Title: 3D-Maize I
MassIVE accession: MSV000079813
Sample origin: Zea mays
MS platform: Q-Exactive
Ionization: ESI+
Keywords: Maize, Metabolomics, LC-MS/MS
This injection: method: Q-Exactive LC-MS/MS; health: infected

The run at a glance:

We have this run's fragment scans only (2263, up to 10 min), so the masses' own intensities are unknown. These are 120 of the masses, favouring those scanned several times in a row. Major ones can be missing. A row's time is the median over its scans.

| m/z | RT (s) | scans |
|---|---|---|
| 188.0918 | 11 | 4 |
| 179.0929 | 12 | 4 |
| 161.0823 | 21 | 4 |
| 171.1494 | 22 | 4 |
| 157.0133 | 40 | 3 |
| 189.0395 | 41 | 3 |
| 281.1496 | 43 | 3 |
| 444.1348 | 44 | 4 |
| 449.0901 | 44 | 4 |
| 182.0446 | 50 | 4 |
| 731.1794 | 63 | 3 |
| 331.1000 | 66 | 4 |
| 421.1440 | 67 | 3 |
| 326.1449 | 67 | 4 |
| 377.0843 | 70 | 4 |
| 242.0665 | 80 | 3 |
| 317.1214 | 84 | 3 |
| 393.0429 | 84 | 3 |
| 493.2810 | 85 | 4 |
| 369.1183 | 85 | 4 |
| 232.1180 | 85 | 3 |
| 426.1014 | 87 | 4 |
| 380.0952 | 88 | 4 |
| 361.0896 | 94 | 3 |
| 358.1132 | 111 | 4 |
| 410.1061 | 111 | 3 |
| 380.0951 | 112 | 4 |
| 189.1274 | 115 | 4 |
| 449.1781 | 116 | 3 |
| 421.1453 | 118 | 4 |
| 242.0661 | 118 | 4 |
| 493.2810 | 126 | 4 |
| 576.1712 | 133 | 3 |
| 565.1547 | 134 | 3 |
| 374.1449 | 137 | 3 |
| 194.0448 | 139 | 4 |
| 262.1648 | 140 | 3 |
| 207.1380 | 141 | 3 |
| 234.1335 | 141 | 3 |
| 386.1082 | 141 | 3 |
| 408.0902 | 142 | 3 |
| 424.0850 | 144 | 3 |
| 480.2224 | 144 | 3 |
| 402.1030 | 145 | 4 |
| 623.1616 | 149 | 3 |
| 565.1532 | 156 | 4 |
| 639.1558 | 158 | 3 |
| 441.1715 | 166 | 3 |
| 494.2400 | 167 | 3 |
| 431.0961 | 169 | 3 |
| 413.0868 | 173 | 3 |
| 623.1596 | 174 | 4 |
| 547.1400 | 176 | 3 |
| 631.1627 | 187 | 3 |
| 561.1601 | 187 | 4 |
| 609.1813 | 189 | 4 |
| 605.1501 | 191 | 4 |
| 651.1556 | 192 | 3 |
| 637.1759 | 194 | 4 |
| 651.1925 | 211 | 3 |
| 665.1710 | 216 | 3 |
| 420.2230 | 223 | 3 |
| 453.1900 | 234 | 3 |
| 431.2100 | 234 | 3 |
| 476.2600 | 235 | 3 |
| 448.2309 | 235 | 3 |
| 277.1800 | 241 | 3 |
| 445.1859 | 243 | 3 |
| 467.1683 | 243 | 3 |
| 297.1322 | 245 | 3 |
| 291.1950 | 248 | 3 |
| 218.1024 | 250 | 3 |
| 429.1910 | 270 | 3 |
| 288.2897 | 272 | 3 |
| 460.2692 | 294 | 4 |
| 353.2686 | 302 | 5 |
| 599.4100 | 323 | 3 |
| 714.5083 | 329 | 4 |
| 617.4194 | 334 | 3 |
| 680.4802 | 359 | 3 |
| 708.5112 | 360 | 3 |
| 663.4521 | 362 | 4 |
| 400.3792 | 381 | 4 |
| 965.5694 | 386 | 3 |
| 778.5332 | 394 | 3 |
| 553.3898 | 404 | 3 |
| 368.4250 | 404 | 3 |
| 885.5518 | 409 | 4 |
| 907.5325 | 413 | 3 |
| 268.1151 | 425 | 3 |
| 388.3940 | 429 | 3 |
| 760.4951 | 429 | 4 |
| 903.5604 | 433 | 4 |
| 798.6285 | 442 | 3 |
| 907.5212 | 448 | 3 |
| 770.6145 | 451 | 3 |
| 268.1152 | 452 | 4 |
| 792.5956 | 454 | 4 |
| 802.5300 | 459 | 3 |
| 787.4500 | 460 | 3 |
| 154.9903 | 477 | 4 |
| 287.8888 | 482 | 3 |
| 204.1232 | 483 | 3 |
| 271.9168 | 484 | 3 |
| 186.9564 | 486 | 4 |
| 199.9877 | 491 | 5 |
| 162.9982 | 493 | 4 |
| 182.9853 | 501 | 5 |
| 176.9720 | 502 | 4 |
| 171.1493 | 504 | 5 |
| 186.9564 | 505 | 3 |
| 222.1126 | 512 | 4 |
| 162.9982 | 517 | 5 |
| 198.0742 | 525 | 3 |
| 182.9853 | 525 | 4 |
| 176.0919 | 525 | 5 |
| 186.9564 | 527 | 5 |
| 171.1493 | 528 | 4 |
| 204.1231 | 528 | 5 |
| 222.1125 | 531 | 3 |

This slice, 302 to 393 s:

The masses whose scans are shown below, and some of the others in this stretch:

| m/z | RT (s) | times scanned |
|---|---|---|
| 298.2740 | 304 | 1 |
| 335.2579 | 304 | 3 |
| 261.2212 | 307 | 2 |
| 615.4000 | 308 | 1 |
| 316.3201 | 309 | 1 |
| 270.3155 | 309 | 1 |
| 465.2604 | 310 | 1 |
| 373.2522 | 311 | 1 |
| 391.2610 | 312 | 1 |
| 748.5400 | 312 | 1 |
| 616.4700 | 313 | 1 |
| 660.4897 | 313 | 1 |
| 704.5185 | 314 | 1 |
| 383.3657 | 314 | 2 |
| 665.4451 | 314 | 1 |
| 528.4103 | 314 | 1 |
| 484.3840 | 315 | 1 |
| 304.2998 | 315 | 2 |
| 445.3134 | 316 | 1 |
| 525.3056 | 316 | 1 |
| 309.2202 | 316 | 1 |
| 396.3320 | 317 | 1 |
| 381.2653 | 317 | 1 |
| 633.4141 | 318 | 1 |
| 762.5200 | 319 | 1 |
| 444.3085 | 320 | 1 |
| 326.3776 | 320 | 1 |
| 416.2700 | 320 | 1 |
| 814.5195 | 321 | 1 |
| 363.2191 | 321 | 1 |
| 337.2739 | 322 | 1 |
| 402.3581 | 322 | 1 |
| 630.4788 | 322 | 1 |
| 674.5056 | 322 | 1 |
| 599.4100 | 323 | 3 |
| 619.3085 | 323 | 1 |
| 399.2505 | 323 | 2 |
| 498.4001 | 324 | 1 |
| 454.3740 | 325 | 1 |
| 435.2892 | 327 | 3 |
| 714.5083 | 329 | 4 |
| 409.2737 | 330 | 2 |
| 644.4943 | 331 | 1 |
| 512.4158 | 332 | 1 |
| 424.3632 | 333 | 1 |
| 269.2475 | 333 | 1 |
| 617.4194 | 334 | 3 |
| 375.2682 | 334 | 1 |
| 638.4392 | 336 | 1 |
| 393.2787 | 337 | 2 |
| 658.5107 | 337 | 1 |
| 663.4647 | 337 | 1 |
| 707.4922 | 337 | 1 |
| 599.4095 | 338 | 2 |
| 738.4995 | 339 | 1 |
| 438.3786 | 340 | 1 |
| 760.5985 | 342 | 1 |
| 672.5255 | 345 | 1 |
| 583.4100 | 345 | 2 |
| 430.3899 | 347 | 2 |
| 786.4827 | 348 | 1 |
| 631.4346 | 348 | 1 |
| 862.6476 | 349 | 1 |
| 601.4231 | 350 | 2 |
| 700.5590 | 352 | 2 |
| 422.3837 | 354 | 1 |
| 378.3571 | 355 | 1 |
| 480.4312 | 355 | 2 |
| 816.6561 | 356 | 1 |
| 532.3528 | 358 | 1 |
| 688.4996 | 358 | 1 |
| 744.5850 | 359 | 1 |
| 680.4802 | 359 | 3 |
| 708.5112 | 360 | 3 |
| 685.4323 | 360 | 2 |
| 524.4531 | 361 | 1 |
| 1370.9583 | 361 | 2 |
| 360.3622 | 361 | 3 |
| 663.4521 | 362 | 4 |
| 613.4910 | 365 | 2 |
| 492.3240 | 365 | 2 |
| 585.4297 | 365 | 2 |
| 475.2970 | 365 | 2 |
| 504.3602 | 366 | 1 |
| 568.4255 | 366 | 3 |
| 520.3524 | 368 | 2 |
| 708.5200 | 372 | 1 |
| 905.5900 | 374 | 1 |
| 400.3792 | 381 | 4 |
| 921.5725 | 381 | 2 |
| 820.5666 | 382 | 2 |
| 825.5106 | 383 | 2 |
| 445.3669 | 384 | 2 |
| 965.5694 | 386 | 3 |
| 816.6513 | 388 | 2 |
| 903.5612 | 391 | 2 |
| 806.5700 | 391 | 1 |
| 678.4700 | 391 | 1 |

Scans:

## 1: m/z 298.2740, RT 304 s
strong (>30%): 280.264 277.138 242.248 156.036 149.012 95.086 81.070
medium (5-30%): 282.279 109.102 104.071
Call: Composition C18H36NO2+; not identified further.
Peaks: 280.264 C18H34NO+ loss of H2O; 242.248 C15H32NO+ loss of C3H4O; 109.102 C8H13+; 95.086 C7H11+; 81.070 C6H9+

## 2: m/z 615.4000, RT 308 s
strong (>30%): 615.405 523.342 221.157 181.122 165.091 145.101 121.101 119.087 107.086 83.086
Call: Tentative composition C40H55O5+.
Peaks: 615.405 C40H55O5+ precursor; 523.342 C33H47O5+ loss of C7H8; 181.122 C11H17O2+; 165.091 C10H13O2+; 145.101 C11H13+; 121.101 C9H13+; 107.086 C8H11+; 83.086 C6H11+

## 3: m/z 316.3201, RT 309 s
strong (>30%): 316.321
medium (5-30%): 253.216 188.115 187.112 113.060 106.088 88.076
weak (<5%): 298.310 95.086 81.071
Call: Composition C19H42NO2+; not identified further. This scan alone may not settle the call.

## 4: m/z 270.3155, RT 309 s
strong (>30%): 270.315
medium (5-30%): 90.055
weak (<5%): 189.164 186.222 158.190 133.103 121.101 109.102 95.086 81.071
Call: Composition C18H40N+; not identified further.

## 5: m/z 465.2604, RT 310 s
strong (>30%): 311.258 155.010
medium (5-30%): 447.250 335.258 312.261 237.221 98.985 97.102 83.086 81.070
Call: Tentative composition C22H42O8P+. Class: Glycerophospholipids.
Peaks: 447.250 C22H40O7P+ loss of H2O; 335.258 C21H35O3+; 311.258 C19H35O3+; 237.221 C16H29O+; 155.010 C3H8O5P+; 98.985 H4O4P+; 97.102 C7H13+; 83.086 C6H11+; 81.070 C6H9+

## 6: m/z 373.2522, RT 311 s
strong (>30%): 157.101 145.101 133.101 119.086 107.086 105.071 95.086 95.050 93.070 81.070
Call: Low-mass fragments fit 157.101 C12H13+, 145.101 C11H13+, 133.101 C10H13+, 119.086 C9H11+, 107.086 C8H11+, 95.086 C7H11+, 95.050 C6H7O+, 93.070 C7H9+, 81.070 C6H9+. No confident formula. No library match.

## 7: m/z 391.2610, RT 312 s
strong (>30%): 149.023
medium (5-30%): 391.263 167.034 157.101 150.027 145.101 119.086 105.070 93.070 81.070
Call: Low-mass fragments fit 157.101 C12H13+, 145.101 C11H13+, 119.086 C9H11+, 105.070 C8H9+, 93.070 C7H9+, 81.070 C6H9+. Candidate ion formulas, none certain: C20H40O5P+, score 0.46. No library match.

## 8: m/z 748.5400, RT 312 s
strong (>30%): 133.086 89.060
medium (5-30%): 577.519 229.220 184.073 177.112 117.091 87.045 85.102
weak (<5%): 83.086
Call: Tentative composition C36H78NO14+.
Structure candidates for C36H74O14 [M+NH4]+, most likely first: 34% CCCCCCCCCCOCCOCCOCCOCCOCCOCCOCCOCCOCCOCCOCCOCCOCCO; 66% something else
Peaks: 177.112 C8H17O4+; 133.086 C6H13O3+; 117.091 C6H13O2+; 89.060 C4H9O2+; 87.045 C4H7O2+; 85.102 C6H13+; 83.086 C6H11+

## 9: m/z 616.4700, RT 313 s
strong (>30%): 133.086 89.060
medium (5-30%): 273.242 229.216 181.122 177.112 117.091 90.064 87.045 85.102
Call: Low-mass fragments fit 133.086 C6H13O3+, 117.091 C6H13O2+, 89.060 C4H9O2+, 87.045 C4H7O2+, 85.102 C6H13+. Commonly read as 133.086 (polyethylene glycol unit), 89.060 (polyethylene glycol unit), though other structures fit. No confident formula. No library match.

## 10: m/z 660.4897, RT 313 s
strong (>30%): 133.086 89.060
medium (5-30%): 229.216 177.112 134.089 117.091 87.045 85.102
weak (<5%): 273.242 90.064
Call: Tentatively CCCCCCCCCCOCCOCCOCCOCCOCCOCCOCCOCCOCCOCCOCCO or a related isomer (C32H66O12, [M+NH4]+). Class: Organooxygen compounds.
Peaks: 229.216 C14H29O2+; 177.112 C8H17O4+; 133.086 C6H13O3+; 117.091 C6H13O2+; 89.060 C4H9O2+; 87.045 C4H7O2+; 85.102 C6H13+

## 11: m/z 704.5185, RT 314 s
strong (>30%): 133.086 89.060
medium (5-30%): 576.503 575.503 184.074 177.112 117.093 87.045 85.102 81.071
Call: Tentative composition C38H75NO8P+. This scan alone may not settle the call.
Peaks: 575.503 C37H67O4+; 184.074 C5H15NO4P+; 87.045 C4H7O2+; 85.102 C6H13+

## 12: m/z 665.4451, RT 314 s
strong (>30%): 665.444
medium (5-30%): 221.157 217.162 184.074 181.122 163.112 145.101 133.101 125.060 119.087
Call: Comes out with scan 10, and together they fit one molecule, C32H66O12, as [M+NH4]+ there and [M+Na]+ here. So this ion is probably C32H66NaO12+.

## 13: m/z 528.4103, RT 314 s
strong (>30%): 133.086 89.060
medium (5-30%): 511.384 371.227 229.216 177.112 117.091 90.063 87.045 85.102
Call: Tentatively CCCCCCCCCCOCCOCCOCCOCCOCCOCCOCCOCCO or a related isomer (C26H54O9, [M+NH4]+). Class: Organooxygen compounds.
Peaks: 511.384 C26H55O9+ loss of NH3; 371.227 C16H35O9+; 229.216 C14H29O2+; 177.112 C8H17O4+; 133.086 C6H13O3+; 117.091 C6H13O2+; 89.060 C4H9O2+; 87.045 C4H7O2+; 85.102 C6H13+

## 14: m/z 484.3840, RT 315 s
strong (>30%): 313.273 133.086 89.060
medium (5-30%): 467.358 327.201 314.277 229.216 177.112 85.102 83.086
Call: Tentatively CCCCCCCCCCOCCOCCOCCOCCOCCOCCOCCO or a related isomer (C24H50O8, [M+NH4]+). Class: Organooxygen compounds.
Peaks: 467.358 C24H51O8+ loss of NH3; 327.201 C14H31O8+; 229.216 C14H29O2+; 177.112 C8H17O4+; 133.086 C6H13O3+; 89.060 C4H9O2+; 85.102 C6H13+; 83.086 C6H11+

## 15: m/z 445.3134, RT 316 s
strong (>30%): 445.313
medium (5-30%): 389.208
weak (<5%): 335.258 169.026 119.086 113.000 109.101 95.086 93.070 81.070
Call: Likely formula C22H46O7 ([M+Na]+, ion C22H46NaO7+). Class: Organooxygen compounds. Another ion of the same compound would help confirm this.
Peaks: 445.313 C22H46NaO7+ precursor; 119.086 C9H11+; 109.101 C8H13+; 95.086 C7H11+; 93.070 C7H9+; 81.070 C6H9+

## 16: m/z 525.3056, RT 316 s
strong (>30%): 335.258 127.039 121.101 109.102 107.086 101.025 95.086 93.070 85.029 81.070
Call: Candidate ion formulas, none certain: C28H45O9+, score 0.84. Assuming C28H45O9+: assigned product ions: 335.258 C21H35O3+, 127.039 C6H7O3+, 121.101 C9H13+, 109.102 C8H13+, 107.086 C8H11+, 95.086 C7H11+, 93.070 C7H9+, 85.029 C4H5O2+, 81.070 C6H9+. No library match.

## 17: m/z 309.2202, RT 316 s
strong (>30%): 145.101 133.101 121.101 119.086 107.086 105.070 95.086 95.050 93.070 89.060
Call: Low-mass fragments fit 145.101 C11H13+, 133.101 C10H13+, 121.101 C9H13+, 119.086 C9H11+, 107.086 C8H11+, 105.070 C8H9+, 95.086 C7H11+, 95.050 C6H7O+, 93.070 C7H9+, 89.060 C4H9O2+. Commonly read as 89.060 (polyethylene glycol unit), though other structures fit. No confident formula. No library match.

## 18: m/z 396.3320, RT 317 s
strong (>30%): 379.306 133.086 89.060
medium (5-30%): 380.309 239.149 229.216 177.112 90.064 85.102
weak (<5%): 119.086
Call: Tentatively 2-[2-[2-[2-(2-decoxyethoxy)ethoxy]ethoxy]ethoxy]ethanol, CCCCCCCCCCOCCOCCOCCOCCOCCO or a related isomer (C20H42O6, [M+NH4]+). Class: Organooxygen compounds.
Peaks: 379.306 C20H43O6+ loss of NH3; 239.149 C10H23O6+; 177.112 C8H17O4+; 133.086 C6H13O3+; 119.086 C9H11+; 89.060 C4H9O2+; 85.102 C6H13+

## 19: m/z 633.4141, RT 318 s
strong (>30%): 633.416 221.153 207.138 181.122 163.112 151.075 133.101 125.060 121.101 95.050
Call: Tentative composition C40H57O6+.
Peaks: 633.416 C40H57O6+ precursor; 221.153 C14H21O2+; 207.138 C13H19O2+; 181.122 C11H17O2+; 163.112 C11H15O+; 151.075 C9H11O2+; 133.101 C10H13+; 125.060 C7H9O2+; 121.101 C9H13+; 95.050 C6H7O+

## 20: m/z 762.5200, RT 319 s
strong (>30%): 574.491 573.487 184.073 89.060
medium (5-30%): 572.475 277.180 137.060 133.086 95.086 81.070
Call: Low-mass fragments fit 95.086 C7H11+, 89.060 C4H9O2+, 81.070 C6H9+. Commonly read as 89.060 (polyethylene glycol unit), though other structures fit. No confident formula. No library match.

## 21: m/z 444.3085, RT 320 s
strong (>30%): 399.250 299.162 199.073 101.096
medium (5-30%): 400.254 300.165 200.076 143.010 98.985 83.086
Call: Likely formula C20H43O7P ([M+NH4]+, ion C20H47NO7P+).
Structure candidates for C20H43O7P [M+NH4]+, most likely first: 10% CCCCCCOCCOP(=O)(OCCOCCCC)OCCOCCCC (in silico); 90% something else
Peaks: 399.250 C18H40O7P+ loss of C2H7N; 299.162 C12H28O6P+; 199.073 C6H16O5P+; 143.010 C2H8O5P+; 101.096 C6H13O+; 98.985 H4O4P+; 83.086 C6H11+

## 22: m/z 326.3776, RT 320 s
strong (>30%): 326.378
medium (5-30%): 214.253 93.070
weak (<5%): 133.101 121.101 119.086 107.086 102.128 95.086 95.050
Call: Composition C22H48N+; not identified further. This scan alone may not settle the call.

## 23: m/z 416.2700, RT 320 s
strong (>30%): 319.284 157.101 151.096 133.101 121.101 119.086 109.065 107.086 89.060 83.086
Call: Tentatively 2-[2-(2-dodecoxyethoxy)ethoxy]ethyl hydrogen sulfate, CCCCCCCCCCCCOCCOCCOCCOS(=O)(=O)O or a related isomer (C18H38O7S, [M+NH4]+). This scan alone may not settle the call.
Peaks: 319.284 C18H39O4+ loss of H3NO3S; 157.101 C12H13+; 151.096 C6H15O4+; 133.101 C10H13+; 121.101 C9H13+; 119.086 C9H11+; 109.065 C7H9O+; 107.086 C8H11+; 89.060 C4H9O2+; 83.086 C6H11+

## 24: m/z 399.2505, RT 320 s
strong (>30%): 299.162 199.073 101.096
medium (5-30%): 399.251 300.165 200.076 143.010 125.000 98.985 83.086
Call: Putatively Tri(butoxyethyl)phosphate (C18H39O7P, [M+H]+): CCCCOCCOP(=O)(OCCOCCCC)OCCOCCCC A positional isomer or stereoisomer could give the same spectrum. Class: Organic phosphoric acids and derivatives.
Peaks: 399.251 C18H40O7P+ precursor; 299.162 C12H28O6P+; 199.073 C6H16O5P+; 143.010 C2H8O5P+; 125.000 C2H6O4P+; 101.096 C6H13O+; 98.985 H4O4P+; 83.086 C6H11+

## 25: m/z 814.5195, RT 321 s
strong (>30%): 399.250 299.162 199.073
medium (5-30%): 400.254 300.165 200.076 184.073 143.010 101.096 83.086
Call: Appears at about the same time as scan 24, and the two masses fit one molecule, C18H39O7P, as [M+H]+ there and [2M+NH4]+ here. Likely Tri(butoxyethyl)phosphate, CCCCOCCOP(=O)(OCCOCCCC)OCCOCCCC (C18H39O7P, [2M+NH4]+). Class: Organic phosphoric acids and derivatives. Another ion of the same compound would help confirm this.
Peaks: 399.250 C18H40O7P+; 299.162 C12H28O6P+; 199.073 C6H16O5P+; 184.073 C5H15NO4P+; 143.010 C2H8O5P+; 101.096 C6H13O+; 83.086 C6H11+

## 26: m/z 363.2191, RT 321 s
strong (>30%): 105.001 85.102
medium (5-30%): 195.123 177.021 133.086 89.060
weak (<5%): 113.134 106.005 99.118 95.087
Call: Tentative composition C21H31O5+. Much of the strong signal is not assigned to this ion.

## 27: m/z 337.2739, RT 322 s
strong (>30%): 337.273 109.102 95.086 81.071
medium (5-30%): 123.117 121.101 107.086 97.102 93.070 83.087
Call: Tentatively the lipid MG 18:2 (C21H38O4, [M+H-H2O]+).
Peaks: 337.273 C21H37O3+ precursor; 123.117 C9H15+; 121.101 C9H13+; 109.102 C8H13+; 107.086 C8H11+; 97.102 C7H13+; 95.086 C7H11+; 93.070 C7H9+; 81.071 C6H9+

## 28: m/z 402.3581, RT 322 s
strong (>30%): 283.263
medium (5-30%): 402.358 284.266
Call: Likely 2-hexadecanoyloxyethyl-bis(2-hydroxyethyl)-methylazanium, CCCCCCCCCCCCCCCC(=O)OCC[N+](C)(CCO)CCO or a close isomer (C23H48NO4, [M]+).
Peaks: 402.358 C23H48NO4+ precursor; 283.263 C18H35O2+

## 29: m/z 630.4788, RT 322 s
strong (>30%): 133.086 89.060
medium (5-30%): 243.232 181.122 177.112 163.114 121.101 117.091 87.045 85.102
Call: Tentative composition C31H68NO11+. Class: Organooxygen compounds.
Peaks: 243.232 C15H31O2+; 181.122 C11H17O2+; 177.112 C8H17O4+; 133.086 C6H13O3+; 121.101 C9H13+; 117.091 C6H13O2+; 89.060 C4H9O2+; 87.045 C4H7O2+; 85.102 C6H13+

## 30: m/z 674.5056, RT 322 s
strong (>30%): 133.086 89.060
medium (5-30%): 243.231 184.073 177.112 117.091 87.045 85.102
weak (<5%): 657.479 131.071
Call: Tentatively CCCCCCCCCCCOCCOCCOCCOCCOCCOCCOCCOCCOCCOCCOCCO or a related isomer (C33H68O12, [M+NH4]+). Class: Organooxygen compounds.
Peaks: 657.479 C33H69O12+ loss of NH3; 243.231 C15H31O2+; 177.112 C8H17O4+; 133.086 C6H13O3+; 131.071 C6H11O3+; 117.091 C6H13O2+; 89.060 C4H9O2+; 87.045 C4H7O2+; 85.102 C6H13+

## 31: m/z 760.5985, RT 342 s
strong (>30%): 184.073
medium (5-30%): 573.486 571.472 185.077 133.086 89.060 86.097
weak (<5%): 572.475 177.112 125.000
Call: Low-mass fragments fit 89.060 C4H9O2+, 86.097 C5H12N+. Commonly read as 89.060 (polyethylene glycol unit), though other structures fit. No confident formula. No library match.

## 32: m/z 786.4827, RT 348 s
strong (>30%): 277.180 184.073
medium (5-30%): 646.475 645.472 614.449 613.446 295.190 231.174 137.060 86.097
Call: Low-mass fragments fit 86.097 C5H12N+. No confident formula. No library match.

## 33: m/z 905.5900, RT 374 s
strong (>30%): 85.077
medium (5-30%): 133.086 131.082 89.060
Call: Low-mass fragments fit 133.086 C6H13O3+, 131.082 C5H11N2O2+, 89.060 C4H9O2+, 85.077 C4H9N2+. No confident formula. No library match.

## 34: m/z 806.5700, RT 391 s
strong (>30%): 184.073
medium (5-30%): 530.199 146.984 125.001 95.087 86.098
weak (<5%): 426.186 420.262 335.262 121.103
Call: Likely formula C46H80NO8P ([M+H]+, ion C46H81NO8P+). Class: Glycerophospholipids.
Peaks: 184.073 C5H15NO4P+; 146.984 C4H4O4P+

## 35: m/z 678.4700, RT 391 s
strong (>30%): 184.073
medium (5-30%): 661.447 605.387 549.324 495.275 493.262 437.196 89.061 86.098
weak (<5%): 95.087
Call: Likely the lipid PC 27:1;O (C35H68NO9P, [M+H]+).
Peaks: 661.447 C35H66O9P+ loss of NH3; 437.196 C19H34O9P+; 184.073 C5H15NO4P+

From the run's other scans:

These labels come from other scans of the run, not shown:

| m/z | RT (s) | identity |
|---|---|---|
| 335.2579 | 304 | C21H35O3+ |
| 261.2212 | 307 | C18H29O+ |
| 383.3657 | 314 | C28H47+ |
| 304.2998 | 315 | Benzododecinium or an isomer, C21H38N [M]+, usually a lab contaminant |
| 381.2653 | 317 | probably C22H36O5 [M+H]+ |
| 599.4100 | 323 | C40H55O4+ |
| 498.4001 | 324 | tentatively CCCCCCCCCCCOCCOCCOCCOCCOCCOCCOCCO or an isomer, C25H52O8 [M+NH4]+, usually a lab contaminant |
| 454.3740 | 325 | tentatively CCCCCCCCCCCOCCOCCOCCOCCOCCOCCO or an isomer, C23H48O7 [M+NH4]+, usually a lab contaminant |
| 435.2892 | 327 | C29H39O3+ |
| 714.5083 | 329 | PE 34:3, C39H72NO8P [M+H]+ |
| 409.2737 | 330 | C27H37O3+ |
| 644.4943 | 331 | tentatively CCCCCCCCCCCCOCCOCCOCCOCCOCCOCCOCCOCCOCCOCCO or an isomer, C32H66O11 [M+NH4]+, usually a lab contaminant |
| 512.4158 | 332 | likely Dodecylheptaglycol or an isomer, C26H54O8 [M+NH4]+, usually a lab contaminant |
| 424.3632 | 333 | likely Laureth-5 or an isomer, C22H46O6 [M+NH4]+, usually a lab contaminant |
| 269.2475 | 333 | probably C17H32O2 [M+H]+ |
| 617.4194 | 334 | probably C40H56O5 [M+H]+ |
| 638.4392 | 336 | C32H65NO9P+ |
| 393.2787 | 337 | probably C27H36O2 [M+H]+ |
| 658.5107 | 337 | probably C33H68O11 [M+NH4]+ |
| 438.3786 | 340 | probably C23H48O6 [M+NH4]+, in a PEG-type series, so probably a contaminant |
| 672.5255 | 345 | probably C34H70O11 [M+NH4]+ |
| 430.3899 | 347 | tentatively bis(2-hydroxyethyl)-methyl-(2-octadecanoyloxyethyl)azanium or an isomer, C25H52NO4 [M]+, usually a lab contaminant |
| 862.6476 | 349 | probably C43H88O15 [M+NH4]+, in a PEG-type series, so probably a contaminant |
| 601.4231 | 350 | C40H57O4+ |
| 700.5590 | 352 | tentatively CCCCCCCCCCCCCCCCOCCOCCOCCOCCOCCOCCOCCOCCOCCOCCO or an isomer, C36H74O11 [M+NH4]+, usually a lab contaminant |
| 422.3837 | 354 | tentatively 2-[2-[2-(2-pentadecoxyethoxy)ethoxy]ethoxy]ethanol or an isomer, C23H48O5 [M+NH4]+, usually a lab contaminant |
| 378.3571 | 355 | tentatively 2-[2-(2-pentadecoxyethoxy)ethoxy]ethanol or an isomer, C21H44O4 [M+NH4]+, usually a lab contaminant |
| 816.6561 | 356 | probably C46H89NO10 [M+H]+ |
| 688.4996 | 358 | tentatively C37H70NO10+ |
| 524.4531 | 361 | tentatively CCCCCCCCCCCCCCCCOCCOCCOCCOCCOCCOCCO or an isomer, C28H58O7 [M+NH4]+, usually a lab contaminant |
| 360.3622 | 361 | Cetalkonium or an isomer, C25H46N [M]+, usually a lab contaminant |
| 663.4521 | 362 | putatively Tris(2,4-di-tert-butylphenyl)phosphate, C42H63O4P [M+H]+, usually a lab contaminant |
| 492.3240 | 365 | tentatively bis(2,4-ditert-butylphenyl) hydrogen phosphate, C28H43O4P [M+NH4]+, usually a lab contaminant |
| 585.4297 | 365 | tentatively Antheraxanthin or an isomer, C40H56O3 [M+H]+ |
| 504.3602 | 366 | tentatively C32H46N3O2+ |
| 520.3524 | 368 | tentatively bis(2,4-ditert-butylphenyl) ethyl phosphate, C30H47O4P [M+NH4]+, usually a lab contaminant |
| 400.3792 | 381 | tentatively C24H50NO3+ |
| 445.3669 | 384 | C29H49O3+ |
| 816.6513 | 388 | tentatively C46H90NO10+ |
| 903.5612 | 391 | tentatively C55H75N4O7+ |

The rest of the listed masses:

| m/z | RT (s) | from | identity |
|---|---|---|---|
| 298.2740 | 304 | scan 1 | C18H36NO2+ |
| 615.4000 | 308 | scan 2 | tentatively C40H55O5+ |
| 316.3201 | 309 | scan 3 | probably C19H42NO2+ |
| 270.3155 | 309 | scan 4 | probably C18H40N+ |
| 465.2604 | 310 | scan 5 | tentatively C22H42O8P+ |
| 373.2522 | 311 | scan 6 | unknown |
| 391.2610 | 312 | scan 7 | unknown |
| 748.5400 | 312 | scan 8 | tentatively C36H78NO14+ |
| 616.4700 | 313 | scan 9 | unknown |
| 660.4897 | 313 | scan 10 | tentatively CCCCCCCCCCOCCOCCOCCOCCOCCOCCOCCOCCOCCOCCOCCO or an isomer, C32H66O12 [M+NH4]+, usually a lab contaminant |
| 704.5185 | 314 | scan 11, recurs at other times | tentatively C38H75NO8P+ (perhaps background, or a peak's tail) |
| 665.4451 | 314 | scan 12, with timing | probably [M+Na]+ of the molecule that gives 660.4897 (tentatively CCCCCCCCCCOCCOCCOCCOCCOCCOCCOCCOCCOCCOCCOCCO or an isomer), usually a lab contaminant |
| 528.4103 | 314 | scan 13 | tentatively CCCCCCCCCCOCCOCCOCCOCCOCCOCCOCCOCCO or an isomer, C26H54O9 [M+NH4]+, usually a lab contaminant |
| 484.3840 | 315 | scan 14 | tentatively CCCCCCCCCCOCCOCCOCCOCCOCCOCCOCCO or an isomer, C24H50O8 [M+NH4]+, usually a lab contaminant |
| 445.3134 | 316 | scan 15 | probably C22H46O7 [M+Na]+ |
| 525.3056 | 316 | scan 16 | unknown |
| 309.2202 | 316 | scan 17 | unknown |
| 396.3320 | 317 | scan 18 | tentatively 2-[2-[2-[2-(2-decoxyethoxy)ethoxy]ethoxy]ethoxy]ethanol or an isomer, C20H42O6 [M+NH4]+, usually a lab contaminant |
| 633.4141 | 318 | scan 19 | tentatively C40H57O6+ |
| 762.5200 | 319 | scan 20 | unknown |
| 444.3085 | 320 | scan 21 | probably C20H43O7P [M+NH4]+ |
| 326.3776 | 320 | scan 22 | probably C22H48N+ |
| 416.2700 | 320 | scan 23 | tentatively 2-[2-(2-dodecoxyethoxy)ethoxy]ethyl hydrogen sulfate or an isomer, C18H38O7S [M+NH4]+, usually a lab contaminant |
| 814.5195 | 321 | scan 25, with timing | probably [2M+NH4]+ of the molecule that gives 399.2505 (putatively Tri(butoxyethyl)phosphate), usually a lab contaminant |
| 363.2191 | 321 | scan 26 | tentatively C21H31O5+ (the spectrum may be mixed) |
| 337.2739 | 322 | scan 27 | tentatively MG 18:2, C21H38O4 [M+H-H2O]+ |
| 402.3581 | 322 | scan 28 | likely 2-hexadecanoyloxyethyl-bis(2-hydroxyethyl)-methylazanium or an isomer, C23H48NO4 [M]+, usually a lab contaminant |
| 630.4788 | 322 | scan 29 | tentatively C31H68NO11+, in a PEG-type series, so probably a contaminant |
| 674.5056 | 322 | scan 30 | tentatively CCCCCCCCCCCOCCOCCOCCOCCOCCOCCOCCOCCOCCOCCOCCO or an isomer, C33H68O12 [M+NH4]+, usually a lab contaminant |
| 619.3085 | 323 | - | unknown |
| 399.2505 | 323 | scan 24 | putatively Tri(butoxyethyl)phosphate, C18H39O7P [M+H]+, usually a lab contaminant |
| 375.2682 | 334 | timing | probably [M+H-H2O]+ of the molecule that gives 393.2787 (C27H36O2) |
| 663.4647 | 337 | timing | probably [M+Na]+ of the molecule that gives 658.5107 (C33H68O11) |
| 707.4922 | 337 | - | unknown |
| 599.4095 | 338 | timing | probably [M+H-H2O]+ of the molecule that gives 617.4194 (C40H56O5) |
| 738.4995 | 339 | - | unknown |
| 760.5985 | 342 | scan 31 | unknown |
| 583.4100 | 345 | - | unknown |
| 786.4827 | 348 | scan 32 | unknown |
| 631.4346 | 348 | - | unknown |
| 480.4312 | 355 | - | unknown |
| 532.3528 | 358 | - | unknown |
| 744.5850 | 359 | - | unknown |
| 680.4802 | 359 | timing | probably [M+NH4]+ of the molecule that gives 663.4521 (putatively Tris(2,4-di-tert-butylphenyl)phosphate), usually a lab contaminant |
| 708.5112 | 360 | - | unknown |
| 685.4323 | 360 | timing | probably [M+Na]+ of the molecule that gives 663.4521 (putatively Tris(2,4-di-tert-butylphenyl)phosphate), usually a lab contaminant |
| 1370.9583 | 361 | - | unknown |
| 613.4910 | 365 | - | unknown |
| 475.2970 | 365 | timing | probably [M+H]+ of the molecule that gives 492.3240 (C28H43O4P), usually a lab contaminant |
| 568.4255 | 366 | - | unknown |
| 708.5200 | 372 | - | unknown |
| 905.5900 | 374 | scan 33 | unknown |
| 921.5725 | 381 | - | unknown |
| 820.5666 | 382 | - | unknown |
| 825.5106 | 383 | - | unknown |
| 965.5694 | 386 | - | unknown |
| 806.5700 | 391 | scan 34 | probably C46H80NO8P [M+H]+ |
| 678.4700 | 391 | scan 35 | likely PC 27:1;O, C35H68NO9P [M+H]+ |

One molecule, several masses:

- At 313 s, 2 masses probably come from one molecule, tentatively CCCCCCCCCCOCCOCCOCCOCCOCCOCCOCCOCCOCCOCCOCCO or an isomer (C32H66O12), usually a lab contaminant: 660.4897 [M+NH4]+ and 665.4451 [M+Na]+.
- At 323 s, 2 masses probably come from one molecule, putatively Tri(butoxyethyl)phosphate (C18H39O7P), usually a lab contaminant: 399.2505 [M+H]+ and 814.5195 [2M+NH4]+.
- At 334 s, 2 masses probably come from one molecule, C40H56O5: 617.4194 [M+H]+ and 599.4095 [M+H-H2O]+.
- At 337 s, 2 masses probably come from one molecule, C27H36O2: 393.2787 [M+H]+ and 375.2682 [M+H-H2O]+.
- At 337 s, 2 masses probably come from one molecule, C33H68O11: 658.5107 [M+NH4]+ and 663.4647 [M+Na]+.
- At 362 s, 3 masses probably come from one molecule, putatively Tris(2,4-di-tert-butylphenyl)phosphate (C42H63O4P), usually a lab contaminant: 663.4521 [M+H]+, 685.4323 [M+Na]+ and 680.4802 [M+NH4]+.
- At 365 s, 2 masses probably come from one molecule, tentatively bis(2,4-ditert-butylphenyl) hydrogen phosphate (C28H43O4P), usually a lab contaminant: 492.3240 [M+NH4]+ and 475.2970 [M+H]+.